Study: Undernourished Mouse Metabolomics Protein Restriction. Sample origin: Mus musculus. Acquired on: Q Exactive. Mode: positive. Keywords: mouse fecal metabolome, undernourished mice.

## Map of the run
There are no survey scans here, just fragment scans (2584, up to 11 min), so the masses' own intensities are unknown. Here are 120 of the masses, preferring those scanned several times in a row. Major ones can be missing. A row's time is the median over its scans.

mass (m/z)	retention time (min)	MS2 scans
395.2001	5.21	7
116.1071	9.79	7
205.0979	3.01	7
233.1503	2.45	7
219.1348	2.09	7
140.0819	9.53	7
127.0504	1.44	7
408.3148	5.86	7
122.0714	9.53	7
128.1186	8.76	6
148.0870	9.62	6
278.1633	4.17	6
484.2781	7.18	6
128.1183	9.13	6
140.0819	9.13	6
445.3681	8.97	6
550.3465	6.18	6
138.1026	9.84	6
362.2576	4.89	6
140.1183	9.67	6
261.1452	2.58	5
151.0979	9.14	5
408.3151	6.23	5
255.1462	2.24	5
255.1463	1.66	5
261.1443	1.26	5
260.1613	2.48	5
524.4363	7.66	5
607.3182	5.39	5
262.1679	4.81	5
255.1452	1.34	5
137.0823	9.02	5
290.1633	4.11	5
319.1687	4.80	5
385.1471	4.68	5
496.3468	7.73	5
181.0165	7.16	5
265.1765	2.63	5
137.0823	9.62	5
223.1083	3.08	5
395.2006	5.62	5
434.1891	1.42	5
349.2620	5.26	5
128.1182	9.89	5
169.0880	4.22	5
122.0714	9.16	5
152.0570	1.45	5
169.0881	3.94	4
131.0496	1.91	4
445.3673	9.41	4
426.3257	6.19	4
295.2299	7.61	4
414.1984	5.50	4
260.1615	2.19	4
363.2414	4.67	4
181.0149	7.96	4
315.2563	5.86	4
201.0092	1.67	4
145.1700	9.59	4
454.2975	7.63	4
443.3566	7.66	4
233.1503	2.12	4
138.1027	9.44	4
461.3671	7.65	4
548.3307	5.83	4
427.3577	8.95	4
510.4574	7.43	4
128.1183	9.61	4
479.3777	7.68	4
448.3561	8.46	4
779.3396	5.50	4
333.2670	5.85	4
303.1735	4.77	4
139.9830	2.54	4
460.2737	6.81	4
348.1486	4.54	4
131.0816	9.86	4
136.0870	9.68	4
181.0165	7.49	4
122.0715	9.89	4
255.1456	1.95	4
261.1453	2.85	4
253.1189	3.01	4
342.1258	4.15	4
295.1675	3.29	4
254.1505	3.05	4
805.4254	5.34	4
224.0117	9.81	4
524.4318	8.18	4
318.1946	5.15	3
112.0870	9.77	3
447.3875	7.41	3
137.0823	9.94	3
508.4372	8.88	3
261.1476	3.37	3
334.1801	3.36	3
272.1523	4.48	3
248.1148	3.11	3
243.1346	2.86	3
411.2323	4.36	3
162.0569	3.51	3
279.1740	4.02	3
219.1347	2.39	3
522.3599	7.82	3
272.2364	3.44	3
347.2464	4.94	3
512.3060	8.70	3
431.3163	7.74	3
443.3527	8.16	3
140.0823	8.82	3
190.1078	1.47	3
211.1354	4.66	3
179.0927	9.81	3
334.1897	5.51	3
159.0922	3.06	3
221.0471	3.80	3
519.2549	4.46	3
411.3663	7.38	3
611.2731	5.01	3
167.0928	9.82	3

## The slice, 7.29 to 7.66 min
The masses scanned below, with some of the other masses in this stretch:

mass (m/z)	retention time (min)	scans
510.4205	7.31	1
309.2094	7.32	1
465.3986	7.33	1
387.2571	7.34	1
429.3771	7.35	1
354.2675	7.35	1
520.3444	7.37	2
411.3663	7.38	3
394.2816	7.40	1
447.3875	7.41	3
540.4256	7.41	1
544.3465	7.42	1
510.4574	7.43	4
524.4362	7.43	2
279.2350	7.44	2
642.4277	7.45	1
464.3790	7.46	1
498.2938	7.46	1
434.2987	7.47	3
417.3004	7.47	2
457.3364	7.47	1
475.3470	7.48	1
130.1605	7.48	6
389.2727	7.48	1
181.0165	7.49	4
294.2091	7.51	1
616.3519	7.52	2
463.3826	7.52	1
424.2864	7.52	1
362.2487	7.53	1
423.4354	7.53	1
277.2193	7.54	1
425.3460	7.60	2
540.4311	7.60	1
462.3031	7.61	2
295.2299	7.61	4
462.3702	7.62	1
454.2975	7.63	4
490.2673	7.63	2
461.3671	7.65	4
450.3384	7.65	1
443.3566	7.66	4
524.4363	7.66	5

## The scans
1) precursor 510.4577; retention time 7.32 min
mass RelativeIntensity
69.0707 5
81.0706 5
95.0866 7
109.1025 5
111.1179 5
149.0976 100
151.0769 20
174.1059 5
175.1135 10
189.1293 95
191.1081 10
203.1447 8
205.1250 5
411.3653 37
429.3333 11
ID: Formula candidates: C31H60NO4+ 0.29. By mass alone: 95.0866 C7H11+, 81.0706 C6H9+.

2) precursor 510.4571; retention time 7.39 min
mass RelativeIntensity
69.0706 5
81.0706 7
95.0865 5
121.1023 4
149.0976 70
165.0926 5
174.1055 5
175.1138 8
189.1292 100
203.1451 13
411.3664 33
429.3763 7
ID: Formula candidates: C31H60NO4+ 0.30. By mass alone: 81.0706 C6H9+, 69.0706 C5H9+.

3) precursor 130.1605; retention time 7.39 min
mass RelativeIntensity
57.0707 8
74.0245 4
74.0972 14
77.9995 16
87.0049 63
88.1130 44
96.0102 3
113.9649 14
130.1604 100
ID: Ion formula C8H20N+; adduct and structure open. This scan alone may not settle the call.

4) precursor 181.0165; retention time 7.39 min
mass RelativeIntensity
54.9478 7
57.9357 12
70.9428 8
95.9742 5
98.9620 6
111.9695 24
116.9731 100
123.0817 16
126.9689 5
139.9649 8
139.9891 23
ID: Reads as inorganic or metal-containing ion.

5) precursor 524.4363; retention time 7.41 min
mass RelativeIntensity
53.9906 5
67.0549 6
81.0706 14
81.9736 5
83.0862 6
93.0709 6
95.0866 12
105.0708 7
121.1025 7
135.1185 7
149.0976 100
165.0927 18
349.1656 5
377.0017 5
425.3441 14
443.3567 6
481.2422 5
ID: Ion C31H58NO5+, likely [M+NH4]+ of C31H54O5; structure open.
Annotated peaks:
443.3567 C29H47O3+
425.3441 C29H45O2+
165.0927 C10H13O2+
149.0976 C10H13O+
135.1185 C10H15+
121.1025 C9H13+
105.0708 C8H9+
95.0866 C7H11+
93.0709 C7H9+
83.0862 C6H11+
81.0706 C6H9+
67.0549 C5H7+

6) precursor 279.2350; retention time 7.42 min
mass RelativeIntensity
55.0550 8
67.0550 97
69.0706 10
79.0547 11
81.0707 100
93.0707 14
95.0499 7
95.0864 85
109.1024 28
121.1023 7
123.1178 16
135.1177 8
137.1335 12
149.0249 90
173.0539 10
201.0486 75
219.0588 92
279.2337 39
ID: Ion formula C18H31O2+; adduct and structure open. Likely class: Fatty Acyls. This scan alone may not settle the call.
Annotated peaks:
279.2337 precursor
137.1335 C10H17+
135.1177 C10H15+
123.1178 C9H15+
121.1023 C9H13+
109.1024 C8H13+
95.0864 C7H11+
95.0499 C6H7O+
93.0707 C7H9+
81.0707 C6H9+
79.0547 C6H7+
69.0706 C5H9+
67.0550 C5H7+
55.0550 C4H7+

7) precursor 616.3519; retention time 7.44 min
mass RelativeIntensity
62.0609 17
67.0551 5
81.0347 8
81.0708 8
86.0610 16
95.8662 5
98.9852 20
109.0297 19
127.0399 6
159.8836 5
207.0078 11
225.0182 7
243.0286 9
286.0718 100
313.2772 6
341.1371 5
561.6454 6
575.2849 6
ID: Ion C27H55NO12P+, likely [M+H]+ of C27H54NO12P; structure open.
Annotated peaks:
341.1371 C13H26O8P+
127.0399 C6H7O3+
109.0297 C6H5O2+
98.9852 H4O4P+
86.0610 C4H8NO+
81.0708 C6H9+
81.0347 C5H5O+
67.0551 C5H7+
62.0609 C2H8NO+
Candidates for C27H54NO12P [M+H]+, with the chance of each:
CCCCCCCCCCCCCCCC(=O)OCC(O)COC1OC(COP(=O)(O)OCCN)C(O)C(O)C1O (in silico): 16%
not listed: 84%

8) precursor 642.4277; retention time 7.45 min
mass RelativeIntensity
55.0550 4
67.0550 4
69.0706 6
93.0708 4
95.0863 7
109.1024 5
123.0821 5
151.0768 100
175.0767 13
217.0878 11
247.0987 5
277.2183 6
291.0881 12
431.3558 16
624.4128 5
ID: Ion C34H60NO10+, likely [M+NH4]+ of C34H56O10; structure open.
Annotated peaks:
624.4128 C34H58NO9+ (loss of H2O)
291.0881 C15H15O6+
277.2183 C18H29O2+
247.0987 C14H15O4+
217.0878 C13H13O3+
175.0767 C11H11O2+
151.0768 C9H11O2+
123.0821 C8H11O+
109.1024 C8H13+
95.0863 C7H11+
93.0708 C7H9+
69.0706 C5H9+
67.0550 C5H7+
55.0550 C4H7+

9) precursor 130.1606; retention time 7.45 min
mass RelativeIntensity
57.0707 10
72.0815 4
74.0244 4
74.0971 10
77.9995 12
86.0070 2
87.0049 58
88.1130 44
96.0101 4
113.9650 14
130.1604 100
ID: Ion formula C8H20N+; adduct and structure open. This scan alone may not settle the call.

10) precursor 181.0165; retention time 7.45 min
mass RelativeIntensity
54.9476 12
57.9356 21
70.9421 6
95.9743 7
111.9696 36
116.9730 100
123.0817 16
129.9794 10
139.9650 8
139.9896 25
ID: Reads as inorganic or metal-containing ion.

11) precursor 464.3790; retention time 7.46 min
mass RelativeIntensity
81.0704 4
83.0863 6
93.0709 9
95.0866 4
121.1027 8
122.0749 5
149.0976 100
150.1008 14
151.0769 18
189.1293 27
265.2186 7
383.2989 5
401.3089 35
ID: Ion formula C28H50NO4+; adduct and structure open.
Annotated peaks:
401.3089 C26H41O3+
383.2989 C26H39O2+
265.2186 C17H29O2+
189.1293 C13H17O+
151.0769 C9H11O2+
149.0976 C10H13O+
121.1027 C9H13+
95.0866 C7H11+
93.0709 C7H9+
83.0863 C6H11+
81.0704 C6H9+

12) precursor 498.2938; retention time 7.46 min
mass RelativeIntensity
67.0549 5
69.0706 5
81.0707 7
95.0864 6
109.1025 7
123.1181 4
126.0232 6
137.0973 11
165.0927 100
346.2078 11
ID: Formula candidates: C26H45NO6P+ 0.09. By mass alone: 109.1025 C8H13+, 95.0864 C7H11+, 81.0707 C6H9+, 67.0549 C5H7+.

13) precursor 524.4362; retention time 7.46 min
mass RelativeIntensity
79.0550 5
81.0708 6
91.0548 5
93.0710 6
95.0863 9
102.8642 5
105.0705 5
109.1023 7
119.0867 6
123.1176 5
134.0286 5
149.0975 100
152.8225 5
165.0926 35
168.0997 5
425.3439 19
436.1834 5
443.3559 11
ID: Ion formula C31H58NO5+; adduct and structure open. This scan alone may not settle the call.
Annotated peaks:
443.3559 C29H47O3+
425.3439 C29H45O2+
165.0926 C10H13O2+
149.0975 C10H13O+
123.1176 C9H15+
119.0867 C9H11+
109.1023 C8H13+
105.0705 C8H9+
95.0863 C7H11+
93.0710 C7H9+
91.0548 C7H7+
81.0708 C6H9+
79.0550 C6H7+

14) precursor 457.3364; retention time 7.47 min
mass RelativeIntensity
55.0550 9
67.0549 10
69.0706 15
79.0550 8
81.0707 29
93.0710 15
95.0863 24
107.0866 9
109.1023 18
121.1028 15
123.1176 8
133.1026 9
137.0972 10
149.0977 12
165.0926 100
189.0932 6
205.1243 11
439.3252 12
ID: Ion C29H45O4+, likely [M+H]+ of C29H44O4; structure open. Likely class: Prenol lipids.
Annotated peaks:
439.3252 C29H43O3+ (loss of H2O)
205.1243 C13H17O2+
189.0932 C12H13O2+
165.0926 C10H13O2+
149.0977 C10H13O+
137.0972 C9H13O+
133.1026 C10H13+
123.1176 C9H15+
121.1028 C9H13+
109.1023 C8H13+
107.0866 C8H11+
95.0863 C7H11+
93.0710 C7H9+
81.0707 C6H9+
79.0550 C6H7+
69.0706 C5H9+
67.0549 C5H7+
55.0550 C4H7+
Candidates for C29H44O4 [M+H]+, with the chance of each:
CC(=CCCC(C)=CCCC1(C)CCc2c(C)c(O)c(C)c(C)c2O1)CCC=C(CO)CO: 15%
CC(=CCCC1(C)CCc2c(C)c(O)c(C)c(C)c2O1)CCC=C(C)CCCC(C)C(=O)O (in silico): 5%
not listed: 80%

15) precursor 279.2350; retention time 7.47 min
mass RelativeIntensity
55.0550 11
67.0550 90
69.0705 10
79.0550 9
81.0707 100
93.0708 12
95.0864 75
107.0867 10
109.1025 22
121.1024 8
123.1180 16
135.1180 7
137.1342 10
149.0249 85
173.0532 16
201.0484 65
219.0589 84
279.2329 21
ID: Ion formula C18H31O2+; adduct and structure open. This scan alone may not settle the call.
Annotated peaks:
279.2329 precursor
137.1342 C10H17+
135.1180 C10H15+
123.1180 C9H15+
121.1024 C9H13+
109.1025 C8H13+
107.0867 C8H11+
95.0864 C7H11+
93.0708 C7H9+
81.0707 C6H9+
79.0550 C6H7+
69.0705 C5H9+
67.0550 C5H7+
55.0550 C4H7+

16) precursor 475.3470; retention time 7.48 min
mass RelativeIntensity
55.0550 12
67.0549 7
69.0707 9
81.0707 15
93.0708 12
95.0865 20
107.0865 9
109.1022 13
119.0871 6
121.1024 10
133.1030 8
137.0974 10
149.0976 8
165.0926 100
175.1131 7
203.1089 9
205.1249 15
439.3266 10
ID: Best ion formula, uncertain: C29H47O5+. Another ion of the same compound would help confirm this.
Annotated peaks:
439.3266 C29H43O3+ (loss of 2 H2O)
205.1249 C13H17O2+
203.1089 C13H15O2+
175.1131 C12H15O+
165.0926 C10H13O2+
149.0976 C10H13O+
137.0974 C9H13O+
133.1030 C10H13+
121.1024 C9H13+
119.0871 C9H11+
109.1022 C8H13+
107.0865 C8H11+
95.0865 C7H11+
93.0708 C7H9+
81.0707 C6H9+
69.0707 C5H9+
67.0549 C5H7+
55.0550 C4H7+

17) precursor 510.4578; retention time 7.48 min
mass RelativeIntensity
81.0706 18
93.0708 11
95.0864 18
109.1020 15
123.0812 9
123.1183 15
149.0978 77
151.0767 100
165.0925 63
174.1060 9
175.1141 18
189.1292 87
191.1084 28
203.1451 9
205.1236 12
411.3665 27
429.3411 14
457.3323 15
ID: Formula candidates: C31H60NO4+ 0.26. By mass alone: 123.1183 C9H15+, 109.1020 C8H13+, 95.0864 C7H11+, 93.0708 C7H9+, 81.0706 C6H9+.

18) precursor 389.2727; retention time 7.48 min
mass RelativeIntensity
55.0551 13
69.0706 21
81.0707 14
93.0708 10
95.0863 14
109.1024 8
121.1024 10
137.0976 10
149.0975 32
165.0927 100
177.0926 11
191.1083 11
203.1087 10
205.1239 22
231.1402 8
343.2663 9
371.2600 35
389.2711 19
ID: Ion formula C24H37O4+; adduct and structure open. This scan alone may not settle the call.
Annotated peaks:
389.2711 precursor
371.2600 C24H35O3+ (loss of H2O)
343.2663 C23H35O2+ (loss of CH2O2)
231.1402 C15H19O2+
205.1239 C13H17O2+
203.1087 C13H15O2+
191.1083 C12H15O2+
177.0926 C11H13O2+
165.0927 C10H13O2+
149.0975 C10H13O+
137.0976 C9H13O+
121.1024 C9H13+
109.1024 C8H13+
95.0863 C7H11+
93.0708 C7H9+
81.0707 C6H9+
69.0706 C5H9+
55.0551 C4H7+

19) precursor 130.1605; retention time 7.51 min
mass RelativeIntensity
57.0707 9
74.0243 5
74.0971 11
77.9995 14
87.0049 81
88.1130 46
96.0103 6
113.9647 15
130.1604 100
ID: Ion formula C8H20N+; adduct and structure open. This scan alone may not settle the call.

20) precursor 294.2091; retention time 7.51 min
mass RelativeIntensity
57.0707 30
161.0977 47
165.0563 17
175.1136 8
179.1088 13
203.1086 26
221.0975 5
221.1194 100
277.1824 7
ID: Ion formula C17H28NO3+; adduct and structure open. This scan alone may not settle the call.
Annotated peaks:
277.1824 C17H25O3+ (loss of NH3)
221.1194 C13H17O3+ (loss of C4H11N)
179.1088 C11H15O2+
175.1136 C12H15O+
165.0563 C9H9O3+
161.0977 C11H13O+
57.0707 C4H9+

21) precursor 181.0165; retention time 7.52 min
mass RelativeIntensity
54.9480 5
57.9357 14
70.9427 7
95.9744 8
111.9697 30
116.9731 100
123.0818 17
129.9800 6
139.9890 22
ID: Reads as inorganic or metal-containing ion.

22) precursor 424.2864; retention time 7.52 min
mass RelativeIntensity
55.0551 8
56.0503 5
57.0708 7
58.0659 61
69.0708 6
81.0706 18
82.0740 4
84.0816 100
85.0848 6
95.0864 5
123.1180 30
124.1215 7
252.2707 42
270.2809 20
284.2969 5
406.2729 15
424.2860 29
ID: A weak lead: LPE O-15:1, C20H42NO6P, [M+H]+. This scan alone may not settle the call.
Annotated peaks:
424.2860 precursor
406.2729 C20H41NO5P+ (loss of H2O)
284.2969 C18H38NO+
270.2809 C17H36NO+
252.2707 C17H34N+
123.1180 C9H15+
95.0864 C7H11+
84.0816 C5H10N+
81.0706 C6H9+
69.0708 C5H9+
58.0659 C3H8N+
57.0708 C4H9+
56.0503 C3H6N+
55.0551 C4H7+

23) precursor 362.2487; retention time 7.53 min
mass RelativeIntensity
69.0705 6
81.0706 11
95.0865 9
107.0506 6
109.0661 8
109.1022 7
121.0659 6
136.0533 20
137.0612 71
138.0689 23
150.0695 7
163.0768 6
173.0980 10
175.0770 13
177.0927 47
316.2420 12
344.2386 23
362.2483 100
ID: Formula candidates: C19H37ClNO3+ 0.08. Mass differences fit H2O to 344.2386, CH2O2 to 316.2420. By mass alone: 109.1022 C8H13+, 95.0865 C7H11+, 81.0706 C6H9+, 69.0705 C5H9+.

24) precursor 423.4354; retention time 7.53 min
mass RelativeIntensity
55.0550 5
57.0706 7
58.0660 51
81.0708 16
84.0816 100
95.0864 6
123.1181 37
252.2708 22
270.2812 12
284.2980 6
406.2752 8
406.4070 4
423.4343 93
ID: Tentatively N-(2,2,6,6-tetramethylpiperidin-4-yl)octadecanamide, CCCCCCCCCCCCCCCCCC(=O)NC1CC(C)(C)NC(C)(C)C1 or a related isomer (C27H54N2O, [M+H]+). Likely class: Fatty Acyls. This scan alone may not settle the call.
Annotated peaks:
423.4343 precursor
406.4070 C27H52NO+ (loss of NH3)
284.2980 C18H38NO+
270.2812 C17H36NO+
252.2708 C17H34N+
123.1181 C9H15+
95.0864 C7H11+
84.0816 C5H10N+
81.0708 C6H9+
58.0660 C3H8N+
57.0706 C4H9+
55.0550 C4H7+

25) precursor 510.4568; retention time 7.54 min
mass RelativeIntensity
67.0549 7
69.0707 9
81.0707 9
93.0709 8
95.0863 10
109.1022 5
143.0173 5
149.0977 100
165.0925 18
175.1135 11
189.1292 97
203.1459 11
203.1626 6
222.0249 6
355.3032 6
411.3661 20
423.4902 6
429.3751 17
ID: Formula candidates: C31H60NO4+ 0.29. By mass alone: 109.1022 C8H13+, 95.0863 C7H11+, 93.0709 C7H9+, 81.0707 C6H9+, 69.0707 C5H9+, 67.0549 C5H7+.

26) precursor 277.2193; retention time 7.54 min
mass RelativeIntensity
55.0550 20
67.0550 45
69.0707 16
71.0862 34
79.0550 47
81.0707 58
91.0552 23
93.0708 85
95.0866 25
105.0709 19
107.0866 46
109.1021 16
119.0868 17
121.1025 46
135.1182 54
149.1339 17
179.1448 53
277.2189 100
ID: Best ion formula, uncertain: C18H29O2+.
Annotated peaks:
277.2189 precursor
179.1448 C12H19O+ (loss of C6H10O)
149.1339 C11H17+
135.1182 C10H15+
121.1025 C9H13+
119.0868 C9H11+
109.1021 C8H13+
107.0866 C8H11+
105.0709 C8H9+
95.0866 C7H11+
93.0708 C7H9+
91.0552 C7H7+
81.0707 C6H9+
79.0550 C6H7+
71.0862 C5H11+
69.0707 C5H9+
67.0550 C5H7+
55.0550 C4H7+

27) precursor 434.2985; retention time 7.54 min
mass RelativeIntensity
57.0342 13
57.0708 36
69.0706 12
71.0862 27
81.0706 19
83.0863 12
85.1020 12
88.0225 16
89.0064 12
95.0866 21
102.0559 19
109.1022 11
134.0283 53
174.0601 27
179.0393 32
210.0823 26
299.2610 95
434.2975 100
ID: Ion C22H44NO5S+, likely [M+H]+ of C22H43NO5S; structure open. Likely class: Carboxylic acids and derivatives.
Annotated peaks:
434.2975 precursor
210.0823 C7H16NO4S+
179.0393 C6H11O4S+
174.0601 C7H12NO2S+
134.0283 C4H8NO2S+
109.1022 C8H13+
102.0559 C4H8NO2+
95.0866 C7H11+
89.0064 C3H5OS+
88.0225 C3H6NS+
85.1020 C6H13+
83.0863 C6H11+
81.0706 C6H9+
71.0862 C5H11+
69.0706 C5H9+
57.0708 C4H9+
57.0342 C3H5O+

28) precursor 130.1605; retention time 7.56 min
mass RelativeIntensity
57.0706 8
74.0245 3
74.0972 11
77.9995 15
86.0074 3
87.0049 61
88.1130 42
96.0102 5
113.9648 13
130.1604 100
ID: Ion formula C8H20N+; adduct and structure open. This scan alone may not settle the call.

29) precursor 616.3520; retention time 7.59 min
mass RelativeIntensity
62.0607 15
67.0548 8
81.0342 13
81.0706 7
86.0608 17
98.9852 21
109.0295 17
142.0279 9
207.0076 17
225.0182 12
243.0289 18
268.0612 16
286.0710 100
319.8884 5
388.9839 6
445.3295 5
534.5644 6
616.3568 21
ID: Ion C27H55NO12P+, likely [M+H]+ of C27H54NO12P; structure open.
Annotated peaks:
109.0295 C6H5O2+
98.9852 H4O4P+
86.0608 C4H8NO+
81.0706 C6H9+
81.0342 C5H5O+
67.0548 C5H7+
62.0607 C2H8NO+
Candidates for C27H54NO12P [M+H]+, with the chance of each:
CCCCCCCCCCCCCCCC(=O)OCC(O)COC1OC(COP(=O)(O)OCCN)C(O)C(O)C1O (in silico): 17%
not listed: 83%

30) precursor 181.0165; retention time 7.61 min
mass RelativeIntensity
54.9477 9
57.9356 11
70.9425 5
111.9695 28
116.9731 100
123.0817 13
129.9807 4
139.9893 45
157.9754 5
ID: Reads as inorganic or metal-containing ion.

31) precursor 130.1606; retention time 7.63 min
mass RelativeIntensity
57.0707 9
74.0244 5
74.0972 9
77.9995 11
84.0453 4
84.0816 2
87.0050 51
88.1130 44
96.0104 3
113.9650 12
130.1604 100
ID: Ion formula C8H20N+; adduct and structure open. This scan alone may not settle the call.

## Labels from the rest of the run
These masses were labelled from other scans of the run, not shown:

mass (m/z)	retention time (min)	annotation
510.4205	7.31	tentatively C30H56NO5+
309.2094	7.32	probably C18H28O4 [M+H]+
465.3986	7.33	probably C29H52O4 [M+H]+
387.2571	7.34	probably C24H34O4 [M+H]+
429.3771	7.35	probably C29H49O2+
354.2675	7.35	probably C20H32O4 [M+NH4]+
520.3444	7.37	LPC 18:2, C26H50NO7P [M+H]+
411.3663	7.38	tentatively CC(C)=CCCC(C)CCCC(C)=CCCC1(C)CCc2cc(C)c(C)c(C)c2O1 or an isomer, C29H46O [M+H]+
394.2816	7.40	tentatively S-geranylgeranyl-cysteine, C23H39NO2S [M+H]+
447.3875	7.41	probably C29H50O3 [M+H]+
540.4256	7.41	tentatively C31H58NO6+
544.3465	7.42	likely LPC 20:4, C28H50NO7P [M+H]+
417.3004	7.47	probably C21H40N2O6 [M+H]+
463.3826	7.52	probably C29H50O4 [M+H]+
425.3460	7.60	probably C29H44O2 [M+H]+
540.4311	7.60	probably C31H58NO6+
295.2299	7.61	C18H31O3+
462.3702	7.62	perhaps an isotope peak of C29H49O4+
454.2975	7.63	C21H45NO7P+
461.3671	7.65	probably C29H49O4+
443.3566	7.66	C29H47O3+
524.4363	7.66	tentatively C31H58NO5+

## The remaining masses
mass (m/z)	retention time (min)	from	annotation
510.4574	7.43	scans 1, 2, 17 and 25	unlabelled
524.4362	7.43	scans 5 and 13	probably C31H54O5 [M+NH4]+
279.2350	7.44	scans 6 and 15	probably C18H31O2+
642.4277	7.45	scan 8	probably C34H56O10 [M+NH4]+
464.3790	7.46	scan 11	C28H50NO4+
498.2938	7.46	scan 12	unlabelled
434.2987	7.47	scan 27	probably C22H43NO5S [M+H]+
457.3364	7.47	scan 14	probably C29H44O4 [M+H]+
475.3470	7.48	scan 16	tentatively C29H47O5+
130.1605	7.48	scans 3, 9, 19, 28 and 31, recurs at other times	probably C8H20N+ (perhaps background, or a peak's tail)
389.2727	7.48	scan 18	probably C24H37O4+
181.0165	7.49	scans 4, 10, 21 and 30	probably an inorganic or metal-containing ion
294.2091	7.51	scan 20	probably C17H28NO3+
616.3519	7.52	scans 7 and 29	probably C27H54NO12P [M+H]+
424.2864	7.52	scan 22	tentatively LPE O-15:1, C20H42NO6P [M+H]+
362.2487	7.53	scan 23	unlabelled
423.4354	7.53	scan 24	tentatively N-(2,2,6,6-tetramethylpiperidin-4-yl)octadecanamide or an isomer, C27H54N2O [M+H]+, usually a lab contaminant
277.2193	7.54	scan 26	tentatively C18H29O2+
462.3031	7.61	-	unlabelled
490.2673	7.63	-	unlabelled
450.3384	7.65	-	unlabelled